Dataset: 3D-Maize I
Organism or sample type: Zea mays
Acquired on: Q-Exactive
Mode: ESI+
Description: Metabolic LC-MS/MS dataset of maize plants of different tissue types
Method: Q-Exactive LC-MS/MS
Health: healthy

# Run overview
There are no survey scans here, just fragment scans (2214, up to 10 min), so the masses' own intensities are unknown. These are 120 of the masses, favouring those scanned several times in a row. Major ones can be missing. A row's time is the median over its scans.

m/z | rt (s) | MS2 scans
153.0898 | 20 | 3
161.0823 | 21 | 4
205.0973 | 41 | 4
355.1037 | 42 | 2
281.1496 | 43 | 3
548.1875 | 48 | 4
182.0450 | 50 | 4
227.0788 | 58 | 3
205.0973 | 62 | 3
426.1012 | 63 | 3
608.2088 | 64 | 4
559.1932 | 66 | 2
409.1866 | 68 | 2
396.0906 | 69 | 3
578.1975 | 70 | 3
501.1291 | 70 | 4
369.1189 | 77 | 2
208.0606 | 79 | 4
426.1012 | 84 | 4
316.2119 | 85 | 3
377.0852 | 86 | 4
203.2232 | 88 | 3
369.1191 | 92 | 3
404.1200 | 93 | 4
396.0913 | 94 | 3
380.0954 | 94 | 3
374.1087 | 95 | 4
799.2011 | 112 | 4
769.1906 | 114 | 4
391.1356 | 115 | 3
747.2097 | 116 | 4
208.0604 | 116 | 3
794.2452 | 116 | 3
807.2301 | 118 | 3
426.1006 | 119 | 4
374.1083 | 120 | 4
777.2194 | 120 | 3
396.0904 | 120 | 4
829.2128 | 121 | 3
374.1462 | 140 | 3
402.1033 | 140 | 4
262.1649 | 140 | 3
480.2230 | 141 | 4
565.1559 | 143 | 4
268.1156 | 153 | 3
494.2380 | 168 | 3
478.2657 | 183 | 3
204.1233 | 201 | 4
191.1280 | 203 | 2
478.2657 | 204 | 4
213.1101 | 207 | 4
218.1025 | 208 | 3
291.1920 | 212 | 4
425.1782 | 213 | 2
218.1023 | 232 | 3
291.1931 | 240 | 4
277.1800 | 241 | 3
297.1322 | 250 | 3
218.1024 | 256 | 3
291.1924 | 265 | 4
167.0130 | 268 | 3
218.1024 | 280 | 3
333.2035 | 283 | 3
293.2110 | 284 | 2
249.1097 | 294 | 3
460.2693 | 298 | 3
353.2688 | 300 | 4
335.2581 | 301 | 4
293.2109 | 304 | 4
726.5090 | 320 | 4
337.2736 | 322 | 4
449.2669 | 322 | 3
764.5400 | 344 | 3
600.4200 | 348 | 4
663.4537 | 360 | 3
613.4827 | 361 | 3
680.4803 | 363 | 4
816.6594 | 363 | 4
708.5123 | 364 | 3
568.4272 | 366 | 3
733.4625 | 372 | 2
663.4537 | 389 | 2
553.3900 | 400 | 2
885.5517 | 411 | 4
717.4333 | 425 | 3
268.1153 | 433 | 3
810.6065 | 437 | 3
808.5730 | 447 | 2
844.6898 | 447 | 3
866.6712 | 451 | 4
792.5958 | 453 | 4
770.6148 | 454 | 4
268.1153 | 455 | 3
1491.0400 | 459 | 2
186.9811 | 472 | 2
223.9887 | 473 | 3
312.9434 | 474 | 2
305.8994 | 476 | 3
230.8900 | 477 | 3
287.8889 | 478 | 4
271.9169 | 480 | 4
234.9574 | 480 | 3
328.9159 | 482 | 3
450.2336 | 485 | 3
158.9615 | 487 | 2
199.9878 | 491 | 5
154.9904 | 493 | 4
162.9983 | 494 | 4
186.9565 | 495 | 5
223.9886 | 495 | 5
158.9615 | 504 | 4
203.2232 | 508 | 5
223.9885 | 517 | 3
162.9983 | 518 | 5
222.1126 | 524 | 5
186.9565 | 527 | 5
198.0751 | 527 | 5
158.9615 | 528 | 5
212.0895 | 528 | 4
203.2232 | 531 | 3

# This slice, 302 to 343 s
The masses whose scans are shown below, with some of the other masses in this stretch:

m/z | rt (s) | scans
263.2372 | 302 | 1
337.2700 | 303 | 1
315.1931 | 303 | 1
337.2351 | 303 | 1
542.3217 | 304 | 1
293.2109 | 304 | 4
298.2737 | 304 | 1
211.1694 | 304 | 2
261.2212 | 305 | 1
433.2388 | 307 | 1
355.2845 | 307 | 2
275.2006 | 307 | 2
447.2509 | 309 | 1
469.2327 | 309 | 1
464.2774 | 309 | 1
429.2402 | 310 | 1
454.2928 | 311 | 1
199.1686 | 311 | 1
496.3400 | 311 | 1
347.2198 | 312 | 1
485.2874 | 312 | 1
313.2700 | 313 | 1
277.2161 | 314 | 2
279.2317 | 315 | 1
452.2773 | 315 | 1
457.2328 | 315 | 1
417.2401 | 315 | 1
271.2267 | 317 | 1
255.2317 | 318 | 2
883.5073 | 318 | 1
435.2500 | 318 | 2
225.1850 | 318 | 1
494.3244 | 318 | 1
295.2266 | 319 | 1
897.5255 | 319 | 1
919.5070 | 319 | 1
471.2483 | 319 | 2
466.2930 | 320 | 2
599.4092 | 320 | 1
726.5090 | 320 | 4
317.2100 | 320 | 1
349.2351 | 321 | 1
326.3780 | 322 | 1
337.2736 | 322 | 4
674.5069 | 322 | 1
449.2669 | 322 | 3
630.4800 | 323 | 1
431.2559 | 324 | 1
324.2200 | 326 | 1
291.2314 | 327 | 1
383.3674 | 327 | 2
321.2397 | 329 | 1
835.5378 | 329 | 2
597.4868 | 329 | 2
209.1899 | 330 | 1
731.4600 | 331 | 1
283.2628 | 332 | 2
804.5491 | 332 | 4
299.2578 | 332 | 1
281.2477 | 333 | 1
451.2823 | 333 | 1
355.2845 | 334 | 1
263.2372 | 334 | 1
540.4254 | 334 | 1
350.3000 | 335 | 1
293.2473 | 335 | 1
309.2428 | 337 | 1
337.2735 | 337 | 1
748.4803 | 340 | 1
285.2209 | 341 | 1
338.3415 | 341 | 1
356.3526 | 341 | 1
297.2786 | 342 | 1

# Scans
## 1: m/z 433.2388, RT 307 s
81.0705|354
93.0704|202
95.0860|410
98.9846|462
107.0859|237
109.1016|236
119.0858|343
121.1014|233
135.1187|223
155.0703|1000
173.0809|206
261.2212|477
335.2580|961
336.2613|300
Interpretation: Small ions: 121.1014 C9H13+, 119.0858 C9H11+, 109.1016 C8H13+, 107.0859 C8H11+, 95.0860 C7H11+, 93.0704 C7H9+, 81.0705 C6H9+. No formula scored well. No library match.

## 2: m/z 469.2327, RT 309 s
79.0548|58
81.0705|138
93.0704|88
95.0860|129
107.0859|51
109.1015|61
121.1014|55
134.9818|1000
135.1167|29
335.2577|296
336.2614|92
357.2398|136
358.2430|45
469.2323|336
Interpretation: Ion C22H39NaO7P+, likely [M+Na]+ of C22H39O7P; structure open.
Fragment ions: 79.0548: C6H7+ | 81.0705: C6H9+ | 93.0704: C7H9+ | 95.0860: C7H11+ | 107.0859: C8H11+ | 109.1015: C8H13+ | 121.1014: C9H13+ | 134.9818: CH5NaO4P+ | 469.2323: C22H39NaO7P+ precursor

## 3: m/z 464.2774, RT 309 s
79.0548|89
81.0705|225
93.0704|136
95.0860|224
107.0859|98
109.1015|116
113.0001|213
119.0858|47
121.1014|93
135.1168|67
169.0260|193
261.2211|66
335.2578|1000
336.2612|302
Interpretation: Elutes with scan 2, and the two masses fit one molecule, C22H39O7P, as [M+Na]+ there and [M+NH4]+ here. So this ion is probably C22H43NO7P+.
Fragment ions: 79.0548: C6H7+ | 81.0705: C6H9+ | 93.0704: C7H9+ | 95.0860: C7H11+ | 107.0859: C8H11+ | 109.1015: C8H13+ | 113.0001: CH6O4P+ | 119.0858: C9H11+ | 121.1014: C9H13+ | 135.1168: C10H15+ | 169.0260: C4H10O5P+ | 261.2211: C18H29O+ | 335.2578: C21H35O3+
Structure candidates for C22H39O7P [M+NH4]+, most likely first: CCC=CCC=CCC=CCCCCCCCC(=O)OCC(O)COP(=O)(O)OC (in silico) 0.16 | CCC=CCC=CCC=CCCCCCCCC(=O)OC(CO)COP(=O)(O)OC (in silico) 0.03 | other 0.81

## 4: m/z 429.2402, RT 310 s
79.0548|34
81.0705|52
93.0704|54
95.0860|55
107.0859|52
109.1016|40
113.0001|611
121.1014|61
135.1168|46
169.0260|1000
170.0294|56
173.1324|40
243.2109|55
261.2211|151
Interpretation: The ion is C22H38O6P+. Another ion of the same compound would help confirm this.
Fragment ions: 81.0705: C6H9+ | 93.0704: C7H9+ | 95.0860: C7H11+ | 107.0859: C8H11+ | 113.0001: CH6O4P+ | 121.1014: C9H13+ | 135.1168: C10H15+ | 169.0260: C4H10O5P+ | 243.2109: C18H27+ loss of C4H11O6P | 261.2211: C18H29O+ loss of C4H9O5P

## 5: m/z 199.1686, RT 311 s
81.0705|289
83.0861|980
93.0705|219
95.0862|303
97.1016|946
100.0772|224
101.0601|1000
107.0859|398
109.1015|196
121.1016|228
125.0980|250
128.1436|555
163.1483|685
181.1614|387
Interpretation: Ion C12H23O2+, likely [M+H]+ of C12H22O2; structure open.
Fragment ions: 81.0705: C6H9+ loss of C6H14O2 | 83.0861: C6H11+ loss of C6H12O2 | 93.0705: C7H9+ | 95.0862: C7H11+ loss of C5H12O2 | 97.1016: C7H13+ loss of C5H10O2 | 101.0601: C5H9O2+ loss of C7H14 | 107.0859: C8H11+ | 109.1015: C8H13+ loss of C4H10O2 | 121.1016: C9H13+ | 163.1483: C12H19+ loss of 2 H2O

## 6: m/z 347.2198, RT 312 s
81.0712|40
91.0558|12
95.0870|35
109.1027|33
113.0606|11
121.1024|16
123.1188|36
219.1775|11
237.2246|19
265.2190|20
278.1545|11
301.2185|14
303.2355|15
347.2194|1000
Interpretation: Tentative composition C19H32NaO4+. This scan alone may not settle the call.

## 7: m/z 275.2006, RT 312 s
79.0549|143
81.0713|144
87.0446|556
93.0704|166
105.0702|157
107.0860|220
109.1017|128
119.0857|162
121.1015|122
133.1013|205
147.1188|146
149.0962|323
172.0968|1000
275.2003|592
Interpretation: The ion is C18H27O2+.
Fragment ions: 79.0549: C6H7+ loss of C12H20O2 | 87.0446: C4H7O2+ loss of C14H20 | 93.0704: C7H9+ loss of C11H18O2 | 105.0702: C8H9+ loss of C10H18O2 | 107.0860: C8H11+ loss of C10H16O2 | 109.1017: C8H13+ loss of C10H14O2 | 119.0857: C9H11+ loss of C9H16O2 | 121.1015: C9H13+ loss of C9H14O2 | 133.1013: C10H13+ loss of C8H14O2 | 149.0962: C10H13O+ loss of C8H14O | 275.2003: C18H27O2+ precursor

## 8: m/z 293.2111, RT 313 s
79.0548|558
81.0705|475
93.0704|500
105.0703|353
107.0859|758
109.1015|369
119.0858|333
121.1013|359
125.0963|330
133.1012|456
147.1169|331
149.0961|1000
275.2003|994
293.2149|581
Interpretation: C18H30O4, seen as [M+H-H2O]+: FA 18:3;O2. The places of the oxygens and of any double bond are not determined.
Fragment ions: 79.0548: C6H7+ | 81.0705: C6H9+ | 93.0704: C7H9+ | 105.0703: C8H9+ loss of C10H20O3 | 107.0859: C8H11+ loss of C10H18O3 | 109.1015: C8H13+ loss of C10H16O3 | 119.0858: C9H11+ loss of C9H18O3 | 121.1013: C9H13+ loss of C9H16O3 | 125.0963: C8H13O+ loss of C10H16O2 | 133.1012: C10H13+ loss of C8H16O3 | 147.1169: C11H15+ loss of C7H14O3 | 149.0961: C10H13O+ loss of C8H16O2 | 275.2003: C18H27O2+ loss of H2O | 293.2149: C18H29O3+ precursor

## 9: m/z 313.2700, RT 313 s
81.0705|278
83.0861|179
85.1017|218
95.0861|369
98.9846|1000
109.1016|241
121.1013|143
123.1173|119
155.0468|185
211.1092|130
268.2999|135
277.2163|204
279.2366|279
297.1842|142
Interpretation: Small ions: 109.1016 C8H13+, 95.0861 C7H11+, 85.1017 C6H13+, 83.0861 C6H11+, 81.0705 C6H9+. No formula scored well. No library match.

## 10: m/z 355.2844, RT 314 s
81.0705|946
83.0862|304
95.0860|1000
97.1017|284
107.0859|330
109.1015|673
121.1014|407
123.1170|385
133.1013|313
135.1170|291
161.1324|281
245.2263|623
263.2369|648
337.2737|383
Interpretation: Ion C21H39O4+, likely [M+H]+ of C21H38O4; structure open.
Fragment ions: 81.0705: C6H9+ | 83.0862: C6H11+ | 95.0860: C7H11+ | 97.1017: C7H13+ | 107.0859: C8H11+ | 109.1015: C8H13+ | 121.1014: C9H13+ | 123.1170: C9H15+ | 133.1013: C10H13+ | 135.1170: C10H15+ | 161.1324: C12H17+ | 245.2263: C18H29+ | 263.2369: C18H31O+ loss of C3H8O3 | 337.2737: C21H37O3+ loss of H2O

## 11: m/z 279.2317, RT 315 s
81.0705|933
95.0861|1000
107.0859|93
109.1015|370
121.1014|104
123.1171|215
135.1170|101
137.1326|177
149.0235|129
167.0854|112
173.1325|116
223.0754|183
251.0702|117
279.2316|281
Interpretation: Likely the lipid FA 18:3 (C18H30O2, [M+H]+).
Fragment ions: 81.0705: C6H9+ loss of C12H22O2 | 95.0861: C7H11+ loss of C11H20O2 | 107.0859: C8H11+ loss of C10H20O2 | 109.1015: C8H13+ loss of C10H18O2 | 121.1014: C9H13+ loss of C9H18O2 | 123.1171: C9H15+ loss of C9H16O2 | 135.1170: C10H15+ loss of C8H16O2 | 137.1326: C10H17+ loss of C8H14O2 | 279.2316: C18H31O2+ precursor

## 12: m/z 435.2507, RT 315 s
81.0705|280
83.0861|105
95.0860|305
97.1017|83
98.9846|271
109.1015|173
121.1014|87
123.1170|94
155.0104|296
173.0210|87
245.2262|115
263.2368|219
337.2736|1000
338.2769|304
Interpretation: Tentatively the lipid LPA 18:2 (C21H39O7P, [M+H]+).
Fragment ions: 81.0705: C6H9+ | 83.0861: C6H11+ | 95.0860: C7H11+ | 97.1017: C7H13+ | 98.9846: H4O4P+ | 109.1015: C8H13+ | 121.1014: C9H13+ | 123.1170: C9H15+ | 155.0104: C3H8O5P+ | 173.0210: C3H10O6P+ | 245.2262: C18H29+ | 263.2368: C18H31O+ loss of C3H9O6P | 337.2736: C21H37O3+ loss of H3PO4

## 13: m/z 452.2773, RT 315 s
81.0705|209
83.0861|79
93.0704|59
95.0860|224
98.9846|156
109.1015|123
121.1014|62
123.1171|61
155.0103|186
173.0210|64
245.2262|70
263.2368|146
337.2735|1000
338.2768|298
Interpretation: Comes out with scan 12, and the two masses fit one molecule, C21H39O7P, as [M+H]+ there and [M+NH4]+ here. That would make the ion C21H43NO7P+.
Fragment ions: 81.0705: C6H9+ | 83.0861: C6H11+ | 93.0704: C7H9+ | 95.0860: C7H11+ | 98.9846: H4O4P+ | 109.1015: C8H13+ | 121.1014: C9H13+ | 123.1171: C9H15+ | 155.0103: C3H8O5P+ | 173.0210: C3H10O6P+ | 245.2262: C18H29+ | 263.2368: C18H31O+

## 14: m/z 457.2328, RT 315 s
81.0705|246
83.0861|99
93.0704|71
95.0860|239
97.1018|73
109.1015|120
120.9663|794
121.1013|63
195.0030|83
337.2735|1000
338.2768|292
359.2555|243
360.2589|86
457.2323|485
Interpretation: Elutes with scan 12, and the two masses fit one molecule, C21H39O7P, as [M+H]+ there and [M+Na]+ here. Tentatively the lipid LPA 18:2 (C21H39O7P, [M+Na]+).
Fragment ions: 81.0705: C6H9+ | 83.0861: C6H11+ | 93.0704: C7H9+ | 95.0860: C7H11+ | 97.1018: C7H13+ | 109.1015: C8H13+ | 121.1013: C9H13+ | 195.0030: C3H9NaO6P+ | 337.2735: C19H38NaO3+ loss of C2HO4P | 359.2555: C21H36NaO3+ loss of H3PO4 | 457.2323: C21H39NaO7P+ precursor

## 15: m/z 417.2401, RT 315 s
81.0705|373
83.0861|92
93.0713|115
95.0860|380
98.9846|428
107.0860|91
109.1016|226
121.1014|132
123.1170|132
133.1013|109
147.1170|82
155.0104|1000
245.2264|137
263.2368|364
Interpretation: Elutes with scan 12, and together they fit one molecule, C21H39O7P, as [M+H]+ there and [M+H-H2O]+ here. The ion is then C21H38O6P+.
Fragment ions: 81.0705: C6H9+ | 83.0861: C6H11+ | 95.0860: C7H11+ | 98.9846: H4O4P+ | 107.0860: C8H11+ | 109.1016: C8H13+ | 121.1014: C9H13+ | 123.1170: C9H15+ | 133.1013: C10H13+ | 147.1170: C11H15+ | 155.0104: C3H8O5P+ | 245.2264: C18H29+ loss of C3H9O6P | 263.2368: C18H31O+ loss of C3H7O5P
Structure candidates for C21H37O6P [M+H]+, most likely first: CPA(18:2(9Z,12Z)/0:0), CCCCCC=CCC=CCCCCCCCC(=O)OCC1COP(=O)(O)O1 0.43 | other 0.57

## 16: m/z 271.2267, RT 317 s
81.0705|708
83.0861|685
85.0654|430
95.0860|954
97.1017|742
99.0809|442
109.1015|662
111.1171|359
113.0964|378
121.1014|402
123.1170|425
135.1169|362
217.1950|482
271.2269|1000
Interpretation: Level 3: related to the [M+H]+ ion of 12-Hydroxy lauric acid, O=C(O)CCCCCCCCCCCO, with +C4H6 (+54.0470 Da). That gives C16H30O3 ([M+H]+). The formula is firmer than the structure.
Fragment ions: 81.0705: C6H9+ loss of C10H22O3 | 83.0861: C6H11+ loss of C10H20O3 | 85.0654: C5H9O+ loss of C11H22O2 | 95.0860: C7H11+ loss of C9H20O3 | 97.1017: C7H13+ loss of C9H18O3 | 99.0809: C6H11O+ loss of C10H20O2 | 109.1015: C8H13+ loss of C8H18O3 | 111.1171: C8H15+ loss of C8H16O3 | 113.0964: C7H13O+ loss of C9H18O2 | 121.1014: C9H13+ | 123.1170: C9H15+ loss of C7H16O3 | 135.1169: C10H15+ | 217.1950: C16H25+ loss of 3 H2O | 271.2269: C16H31O3+ precursor

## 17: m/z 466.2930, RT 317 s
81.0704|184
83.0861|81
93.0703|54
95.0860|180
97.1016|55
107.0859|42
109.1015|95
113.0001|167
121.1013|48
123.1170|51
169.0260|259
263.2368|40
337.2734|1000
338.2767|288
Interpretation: [M+NH4]+ of C22H41O7P; a weak lead is CCCCCC=CCC=CCCCCCCCC(=O)OCC(O)COP(=O)(O)OC or something close to it. Likely class: Glycerophospholipids.
Fragment ions: 81.0704: C6H9+ | 83.0861: C6H11+ | 93.0703: C7H9+ | 95.0860: C7H11+ | 97.1016: C7H13+ | 107.0859: C8H11+ | 109.1015: C8H13+ | 113.0001: CH6O4P+ | 121.1013: C9H13+ | 123.1170: C9H15+ | 169.0260: C4H10O5P+ | 337.2734: C21H37O3+

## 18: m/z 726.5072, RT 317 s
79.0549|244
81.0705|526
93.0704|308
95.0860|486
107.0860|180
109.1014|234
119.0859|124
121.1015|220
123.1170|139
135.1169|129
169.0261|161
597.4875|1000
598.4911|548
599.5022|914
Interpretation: The ion is C40H73NO8P+. Likely class: Glycerophospholipids.
Fragment ions: 79.0549: C6H7+ | 81.0705: C6H9+ | 93.0704: C7H9+ | 95.0860: C7H11+ | 107.0860: C8H11+ | 109.1014: C8H13+ | 119.0859: C9H11+ | 121.1015: C9H13+ | 123.1170: C9H15+ | 135.1169: C10H15+ | 169.0261: C4H10O5P+

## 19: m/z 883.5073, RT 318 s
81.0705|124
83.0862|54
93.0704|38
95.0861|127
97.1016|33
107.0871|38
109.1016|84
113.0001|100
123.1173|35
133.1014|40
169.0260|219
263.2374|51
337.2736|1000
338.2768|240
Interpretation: Tentative composition C46H75O16+. This scan alone may not settle the call.
Fragment ions: 81.0705: C6H9+ | 83.0862: C6H11+ | 95.0861: C7H11+ | 109.1016: C8H13+ | 263.2374: C18H31O+ | 337.2736: C21H37O3+

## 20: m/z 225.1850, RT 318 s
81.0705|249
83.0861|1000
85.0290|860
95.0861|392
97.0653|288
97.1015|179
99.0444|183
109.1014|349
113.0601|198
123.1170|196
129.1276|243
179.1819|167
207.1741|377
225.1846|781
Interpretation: The ion is C14H25O2+.
Fragment ions: 81.0705: C6H9+ loss of C8H16O2 | 83.0861: C6H11+ loss of C8H14O2 | 85.0290: C4H5O2+ loss of C10H20 | 95.0861: C7H11+ loss of C7H14O2 | 97.0653: C6H9O+ loss of C8H16O | 97.1015: C7H13+ loss of C7H12O2 | 99.0444: C5H7O2+ loss of C9H18 | 109.1014: C8H13+ loss of C6H12O2 | 113.0601: C6H9O2+ loss of C8H16 | 123.1170: C9H15+ loss of C5H10O2 | 129.1276: C8H17O+ loss of C6H8O | 207.1741: C14H23O+ loss of H2O | 225.1846: C14H25O2+ precursor

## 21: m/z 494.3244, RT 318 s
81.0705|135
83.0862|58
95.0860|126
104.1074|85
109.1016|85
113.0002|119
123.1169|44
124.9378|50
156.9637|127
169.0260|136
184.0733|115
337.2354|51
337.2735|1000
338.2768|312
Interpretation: Likely the lipid LPE 19:1 (C24H48NO7P, [M+H]+).
Fragment ions: 81.0705: C6H9+ | 83.0862: C6H11+ | 95.0860: C7H11+ | 104.1074: C5H14NO+ | 109.1016: C8H13+ | 113.0002: CH6O4P+ | 123.1169: C9H15+ | 169.0260: C4H10O5P+ | 184.0733: C5H15NO4P+ | 337.2735: C21H37O3+

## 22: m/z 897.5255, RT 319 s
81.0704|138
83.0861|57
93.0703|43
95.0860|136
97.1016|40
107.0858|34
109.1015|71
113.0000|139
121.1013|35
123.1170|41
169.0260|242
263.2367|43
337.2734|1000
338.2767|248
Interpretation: Elutes with scan 17, and together they fit one molecule, C22H41O7P, as [M+NH4]+ there and [2M+H]+ here. So this ion is probably C44H83O14P2+.
Fragment ions: 81.0704: C6H9+ | 83.0861: C6H11+ | 93.0703: C7H9+ | 95.0860: C7H11+ | 97.1016: C7H13+ | 109.1015: C8H13+ | 113.0000: CH6O4P+ | 123.1170: C9H15+ | 169.0260: C4H10O5P+ | 263.2367: C18H31O+ | 337.2734: C21H37O3+

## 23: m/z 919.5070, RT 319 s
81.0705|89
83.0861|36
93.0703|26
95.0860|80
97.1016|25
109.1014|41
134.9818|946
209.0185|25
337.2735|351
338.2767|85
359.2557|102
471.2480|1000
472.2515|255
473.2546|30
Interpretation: Appears at about the same time as scan 17, and together they fit one molecule, C22H41O7P, as [M+NH4]+ there and [2M+Na]+ here. So this ion is probably C44H82NaO14P2+.
Fragment ions: 81.0705: C6H9+ | 95.0860: C7H11+ | 109.1014: C8H13+ | 134.9818: CH5NaO4P+ | 359.2557: C21H36NaO3+

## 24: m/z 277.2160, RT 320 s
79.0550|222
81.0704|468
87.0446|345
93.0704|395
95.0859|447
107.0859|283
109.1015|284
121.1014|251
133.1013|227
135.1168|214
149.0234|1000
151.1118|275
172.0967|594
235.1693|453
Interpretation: Mass differences fit C3H6 to 235.1693. Small ions: 135.1168 C10H15+, 133.1013 C10H13+, 121.1014 C9H13+, 109.1015 C8H13+, 107.0859 C8H11+, 95.0859 C7H11+, 93.0704 C7H9+, 87.0446 C4H7O2+, 81.0704 C6H9+, 79.0550 C6H7+. No formula scored well. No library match.

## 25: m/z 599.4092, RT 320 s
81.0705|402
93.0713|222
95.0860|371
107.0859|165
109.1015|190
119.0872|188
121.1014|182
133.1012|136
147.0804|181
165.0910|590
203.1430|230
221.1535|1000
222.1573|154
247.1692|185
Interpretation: Tentative composition C40H55O4+.
Fragment ions: 81.0705: C6H9+ | 95.0860: C7H11+ | 107.0859: C8H11+ | 109.1015: C8H13+ | 121.1014: C9H13+ | 133.1012: C10H13+ | 147.0804: C10H11O+ | 165.0910: C10H13O2+ | 203.1430: C14H19O+ | 221.1535: C14H21O2+ | 247.1692: C16H23O2+

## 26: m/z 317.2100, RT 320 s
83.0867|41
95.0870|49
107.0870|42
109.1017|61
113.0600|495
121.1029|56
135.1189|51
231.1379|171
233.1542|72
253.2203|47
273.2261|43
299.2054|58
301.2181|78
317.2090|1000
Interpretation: Tentative composition C18H30NaO3+. This scan alone may not settle the call.
Fragment ions: 83.0867: C6H11+ | 109.1017: C8H13+ | 113.0600: C6H9O2+ | 233.1542: C15H21O2+ | 317.2090: C18H30NaO3+ precursor

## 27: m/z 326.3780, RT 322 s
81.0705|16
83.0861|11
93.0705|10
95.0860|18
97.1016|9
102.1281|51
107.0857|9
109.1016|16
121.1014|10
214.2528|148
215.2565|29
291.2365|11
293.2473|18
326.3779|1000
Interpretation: The ion is C22H48N+.
Fragment ions: 83.0861: C6H11+ | 97.1016: C7H13+ | 102.1281: C6H16N+ | 214.2528: C14H32N+ loss of C8H16 | 326.3779: C22H48N+ precursor

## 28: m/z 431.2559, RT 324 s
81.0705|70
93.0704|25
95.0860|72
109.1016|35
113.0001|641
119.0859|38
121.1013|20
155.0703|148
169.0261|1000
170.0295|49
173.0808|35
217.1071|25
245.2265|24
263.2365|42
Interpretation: The ion is C22H40O6P+. Another ion of the same compound would help confirm this.
Fragment ions: 81.0705: C6H9+ | 95.0860: C7H11+ | 113.0001: CH6O4P+ | 155.0703: C8H11O3+ | 169.0261: C4H10O5P+ | 263.2365: C18H31O+ loss of C4H9O5P

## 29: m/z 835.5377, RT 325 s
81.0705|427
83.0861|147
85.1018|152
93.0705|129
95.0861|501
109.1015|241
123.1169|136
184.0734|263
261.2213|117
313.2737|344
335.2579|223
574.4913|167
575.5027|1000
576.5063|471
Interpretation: Ion C43H80O13P+, likely [M+H]+ of C43H79O13P; structure open. Likely class: Glycerophospholipids.
Fragment ions: 81.0705: C6H9+ | 83.0861: C6H11+ | 85.1018: C6H13+ | 93.0705: C7H9+ | 95.0861: C7H11+ | 109.1015: C8H13+ | 123.1169: C9H15+ | 261.2213: C18H29O+ | 313.2737: C19H37O3+ | 335.2579: C21H35O3+ | 575.5027: C37H67O4+

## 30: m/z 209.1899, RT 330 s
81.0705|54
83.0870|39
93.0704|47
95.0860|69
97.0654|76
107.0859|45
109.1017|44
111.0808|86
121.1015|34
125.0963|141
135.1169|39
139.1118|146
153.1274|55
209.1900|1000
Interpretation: The ion is C14H25O+.
Fragment ions: 81.0705: C6H9+ loss of C8H16O | 93.0704: C7H9+ loss of C7H16O | 95.0860: C7H11+ loss of C7H14O | 97.0654: C6H9O+ loss of C8H16 | 107.0859: C8H11+ loss of C6H14O | 109.1017: C8H13+ loss of C6H12O | 111.0808: C7H11O+ loss of C7H14 | 121.1015: C9H13+ loss of C5H12O | 125.0963: C8H13O+ loss of C6H12 | 135.1169: C10H15+ loss of C4H10O | 139.1118: C9H15O+ loss of C5H10 | 153.1274: C10H17O+ loss of C4H8 | 209.1900: C14H25O+ precursor

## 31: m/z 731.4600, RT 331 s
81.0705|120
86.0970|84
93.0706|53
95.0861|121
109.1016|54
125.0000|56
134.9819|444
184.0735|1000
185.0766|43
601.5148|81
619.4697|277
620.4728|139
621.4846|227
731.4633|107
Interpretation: Small ions: 109.1016 C8H13+, 95.0861 C7H11+, 93.0706 C7H9+, 86.0970 C5H12N+, 81.0705 C6H9+. No formula scored well. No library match.

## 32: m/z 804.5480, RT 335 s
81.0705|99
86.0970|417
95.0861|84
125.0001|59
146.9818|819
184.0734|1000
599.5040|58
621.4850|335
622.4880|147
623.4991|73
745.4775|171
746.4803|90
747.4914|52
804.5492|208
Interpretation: Tentative composition C44H80NNaO8P+.
Fragment ions: 81.0705: C6H9+ | 86.0970: C5H12N+ | 95.0861: C7H11+ | 146.9818: C2H5NaO4P+ | 745.4775: C41H71NaO8P+ loss of C3H9N | 804.5492: C44H80NNaO8P+ precursor

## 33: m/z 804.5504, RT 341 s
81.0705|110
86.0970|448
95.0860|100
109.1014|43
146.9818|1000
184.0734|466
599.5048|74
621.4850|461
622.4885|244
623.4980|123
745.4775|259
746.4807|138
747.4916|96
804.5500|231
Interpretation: Tentative composition C46H79NO8P+.
Fragment ions: 81.0705: C6H9+ | 86.0970: C5H12N+ | 95.0860: C7H11+ | 109.1014: C8H13+ | 184.0734: C5H15NO4P+ | 599.5048: C39H67O4+ | 621.4850: C34H70O7P+ loss of C12H9NO | 746.4807: C42H69NO8P+ loss of C4H10 | 804.5500: C46H79NO8P+ precursor

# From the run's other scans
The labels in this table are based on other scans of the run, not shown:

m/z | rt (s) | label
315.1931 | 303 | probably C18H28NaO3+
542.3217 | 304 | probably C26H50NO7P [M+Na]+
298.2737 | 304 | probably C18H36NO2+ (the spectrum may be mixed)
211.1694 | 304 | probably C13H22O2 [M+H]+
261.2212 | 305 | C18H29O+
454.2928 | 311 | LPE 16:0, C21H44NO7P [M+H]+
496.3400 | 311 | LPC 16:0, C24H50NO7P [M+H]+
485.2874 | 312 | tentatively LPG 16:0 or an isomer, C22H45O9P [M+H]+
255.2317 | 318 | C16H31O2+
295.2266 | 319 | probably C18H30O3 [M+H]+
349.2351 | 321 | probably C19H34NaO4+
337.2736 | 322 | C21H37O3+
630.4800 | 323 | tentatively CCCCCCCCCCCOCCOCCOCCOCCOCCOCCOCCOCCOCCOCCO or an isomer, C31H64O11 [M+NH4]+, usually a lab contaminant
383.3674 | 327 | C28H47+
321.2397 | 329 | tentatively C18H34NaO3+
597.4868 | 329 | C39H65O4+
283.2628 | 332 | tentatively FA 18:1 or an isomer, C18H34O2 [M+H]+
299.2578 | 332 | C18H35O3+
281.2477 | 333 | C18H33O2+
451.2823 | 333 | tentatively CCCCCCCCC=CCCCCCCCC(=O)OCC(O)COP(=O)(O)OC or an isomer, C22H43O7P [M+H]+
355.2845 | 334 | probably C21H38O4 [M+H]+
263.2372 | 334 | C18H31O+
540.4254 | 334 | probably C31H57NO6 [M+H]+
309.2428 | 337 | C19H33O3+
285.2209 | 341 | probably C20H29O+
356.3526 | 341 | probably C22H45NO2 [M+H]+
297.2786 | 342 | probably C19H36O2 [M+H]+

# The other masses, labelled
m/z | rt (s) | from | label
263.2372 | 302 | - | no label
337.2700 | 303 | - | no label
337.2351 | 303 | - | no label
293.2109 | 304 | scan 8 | putatively FA 18:3;O2, C18H30O4 [M+H-H2O]+
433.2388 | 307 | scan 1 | no label
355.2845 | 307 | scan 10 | probably C21H38O4 [M+H]+
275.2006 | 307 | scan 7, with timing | probably [M+H-2H2O]+ of the molecule that gives 293.2109 (putatively FA 18:3;O2)
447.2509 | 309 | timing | probably [M+H]+ of the molecule that gives 464.2774 (C22H39O7P)
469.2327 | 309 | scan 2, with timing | probably [M+Na]+ of the molecule that gives 464.2774 (C22H39O7P)
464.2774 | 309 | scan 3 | probably C22H39O7P [M+NH4]+
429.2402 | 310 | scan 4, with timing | probably [M+H-H2O]+ of the molecule that gives 464.2774 (C22H39O7P)
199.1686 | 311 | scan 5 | probably C12H22O2 [M+H]+
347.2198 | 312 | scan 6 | tentatively C19H32NaO4+
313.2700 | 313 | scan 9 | no label
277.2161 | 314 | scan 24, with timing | probably [M+H-H2O]+ of the molecule that gives 295.2266 (C18H30O3)
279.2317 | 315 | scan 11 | likely FA 18:3, C18H30O2 [M+H]+
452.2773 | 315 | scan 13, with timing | probably [M+NH4]+ of the molecule that gives 435.2500 (tentatively LPA 18:2)
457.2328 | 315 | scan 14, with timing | probably [M+Na]+ of the molecule that gives 435.2500 (tentatively LPA 18:2)
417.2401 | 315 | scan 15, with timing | probably [M+H-H2O]+ of the molecule that gives 435.2500 (tentatively LPA 18:2)
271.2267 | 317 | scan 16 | probably C16H30O3 [M+H]+
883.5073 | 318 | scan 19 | tentatively C46H75O16+
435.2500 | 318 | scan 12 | tentatively LPA 18:2, C21H39O7P [M+H]+
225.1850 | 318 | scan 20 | C14H25O2+
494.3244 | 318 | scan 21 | likely LPE 19:1, C24H48NO7P [M+H]+
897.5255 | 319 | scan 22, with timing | probably [2M+H]+ of the molecule that gives 466.2930 (tentatively CCCCCC=CCC=CCCCCCCCC(=O)OCC(O)COP(=O)(O)OC or an isomer)
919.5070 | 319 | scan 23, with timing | probably [2M+Na]+ of the molecule that gives 466.2930 (tentatively CCCCCC=CCC=CCCCCCCCC(=O)OCC(O)COP(=O)(O)OC or an isomer)
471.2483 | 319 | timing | probably [M+Na]+ of the molecule that gives 466.2930 (tentatively CCCCCC=CCC=CCCCCCCCC(=O)OCC(O)COP(=O)(O)OC or an isomer)
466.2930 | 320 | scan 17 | tentatively CCCCCC=CCC=CCCCCCCCC(=O)OCC(O)COP(=O)(O)OC or an isomer, C22H41O7P [M+NH4]+
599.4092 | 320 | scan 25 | tentatively C40H55O4+
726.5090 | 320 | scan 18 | C40H73NO8P+
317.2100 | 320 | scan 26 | tentatively C18H30NaO3+
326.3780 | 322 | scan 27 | C22H48N+
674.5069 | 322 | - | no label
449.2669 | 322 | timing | probably [M+H]+ of the molecule that gives 466.2930 (tentatively CCCCCC=CCC=CCCCCCCCC(=O)OCC(O)COP(=O)(O)OC or an isomer)
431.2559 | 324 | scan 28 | probably C22H40O6P+
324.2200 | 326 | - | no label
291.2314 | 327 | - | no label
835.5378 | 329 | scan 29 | probably C43H79O13P [M+H]+
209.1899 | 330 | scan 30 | C14H25O+
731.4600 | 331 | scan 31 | no label
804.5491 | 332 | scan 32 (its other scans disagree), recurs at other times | tentatively C44H80NNaO8P+ (perhaps background, or a peak's tail)
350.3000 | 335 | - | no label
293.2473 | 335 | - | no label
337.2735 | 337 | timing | probably [M+H-H2O]+ of the molecule that gives 355.2845 (C21H38O4)
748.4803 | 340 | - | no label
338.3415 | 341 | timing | probably [M+H-H2O]+ of the molecule that gives 356.3526 (C22H45NO2)

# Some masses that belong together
- At 304 s, 2 masses probably come from one molecule, putatively FA 18:3;O2 (C18H30O4): 293.2109 [M+H-H2O]+ and 275.2006 [M+H-2H2O]+.
- At 309 s, 4 masses probably come from one molecule, C22H39O7P: 464.2774 [M+NH4]+, 447.2509 [M+H]+, 469.2327 [M+Na]+ and 429.2402 [M+H-H2O]+.
- At 318 s, 4 masses probably come from one molecule, tentatively LPA 18:2 (C21H39O7P): 435.2500 [M+H]+, 457.2328 [M+Na]+, 452.2773 [M+NH4]+ and 417.2401 [M+H-H2O]+.
- At 319 s, 2 masses probably come from one molecule, C18H30O3: 295.2266 [M+H]+ and 277.2161 [M+H-H2O]+.
- At 320 s, 5 masses probably come from one molecule, tentatively CCCCCC=CCC=CCCCCCCCC(=O)OCC(O)COP(=O)(O)OC or an isomer (C22H41O7P): 466.2930 [M+NH4]+, 449.2669 [M+H]+, 471.2483 [M+Na]+, 897.5255 [2M+H]+ and 919.5070 [2M+Na]+.
- At 334 s, 2 masses probably come from one molecule, C21H38O4: 355.2845 [M+H]+ and 337.2735 [M+H-H2O]+.
- At 341 s, 2 masses probably come from one molecule, C22H45NO2: 356.3526 [M+H]+ and 338.3415 [M+H-H2O]+.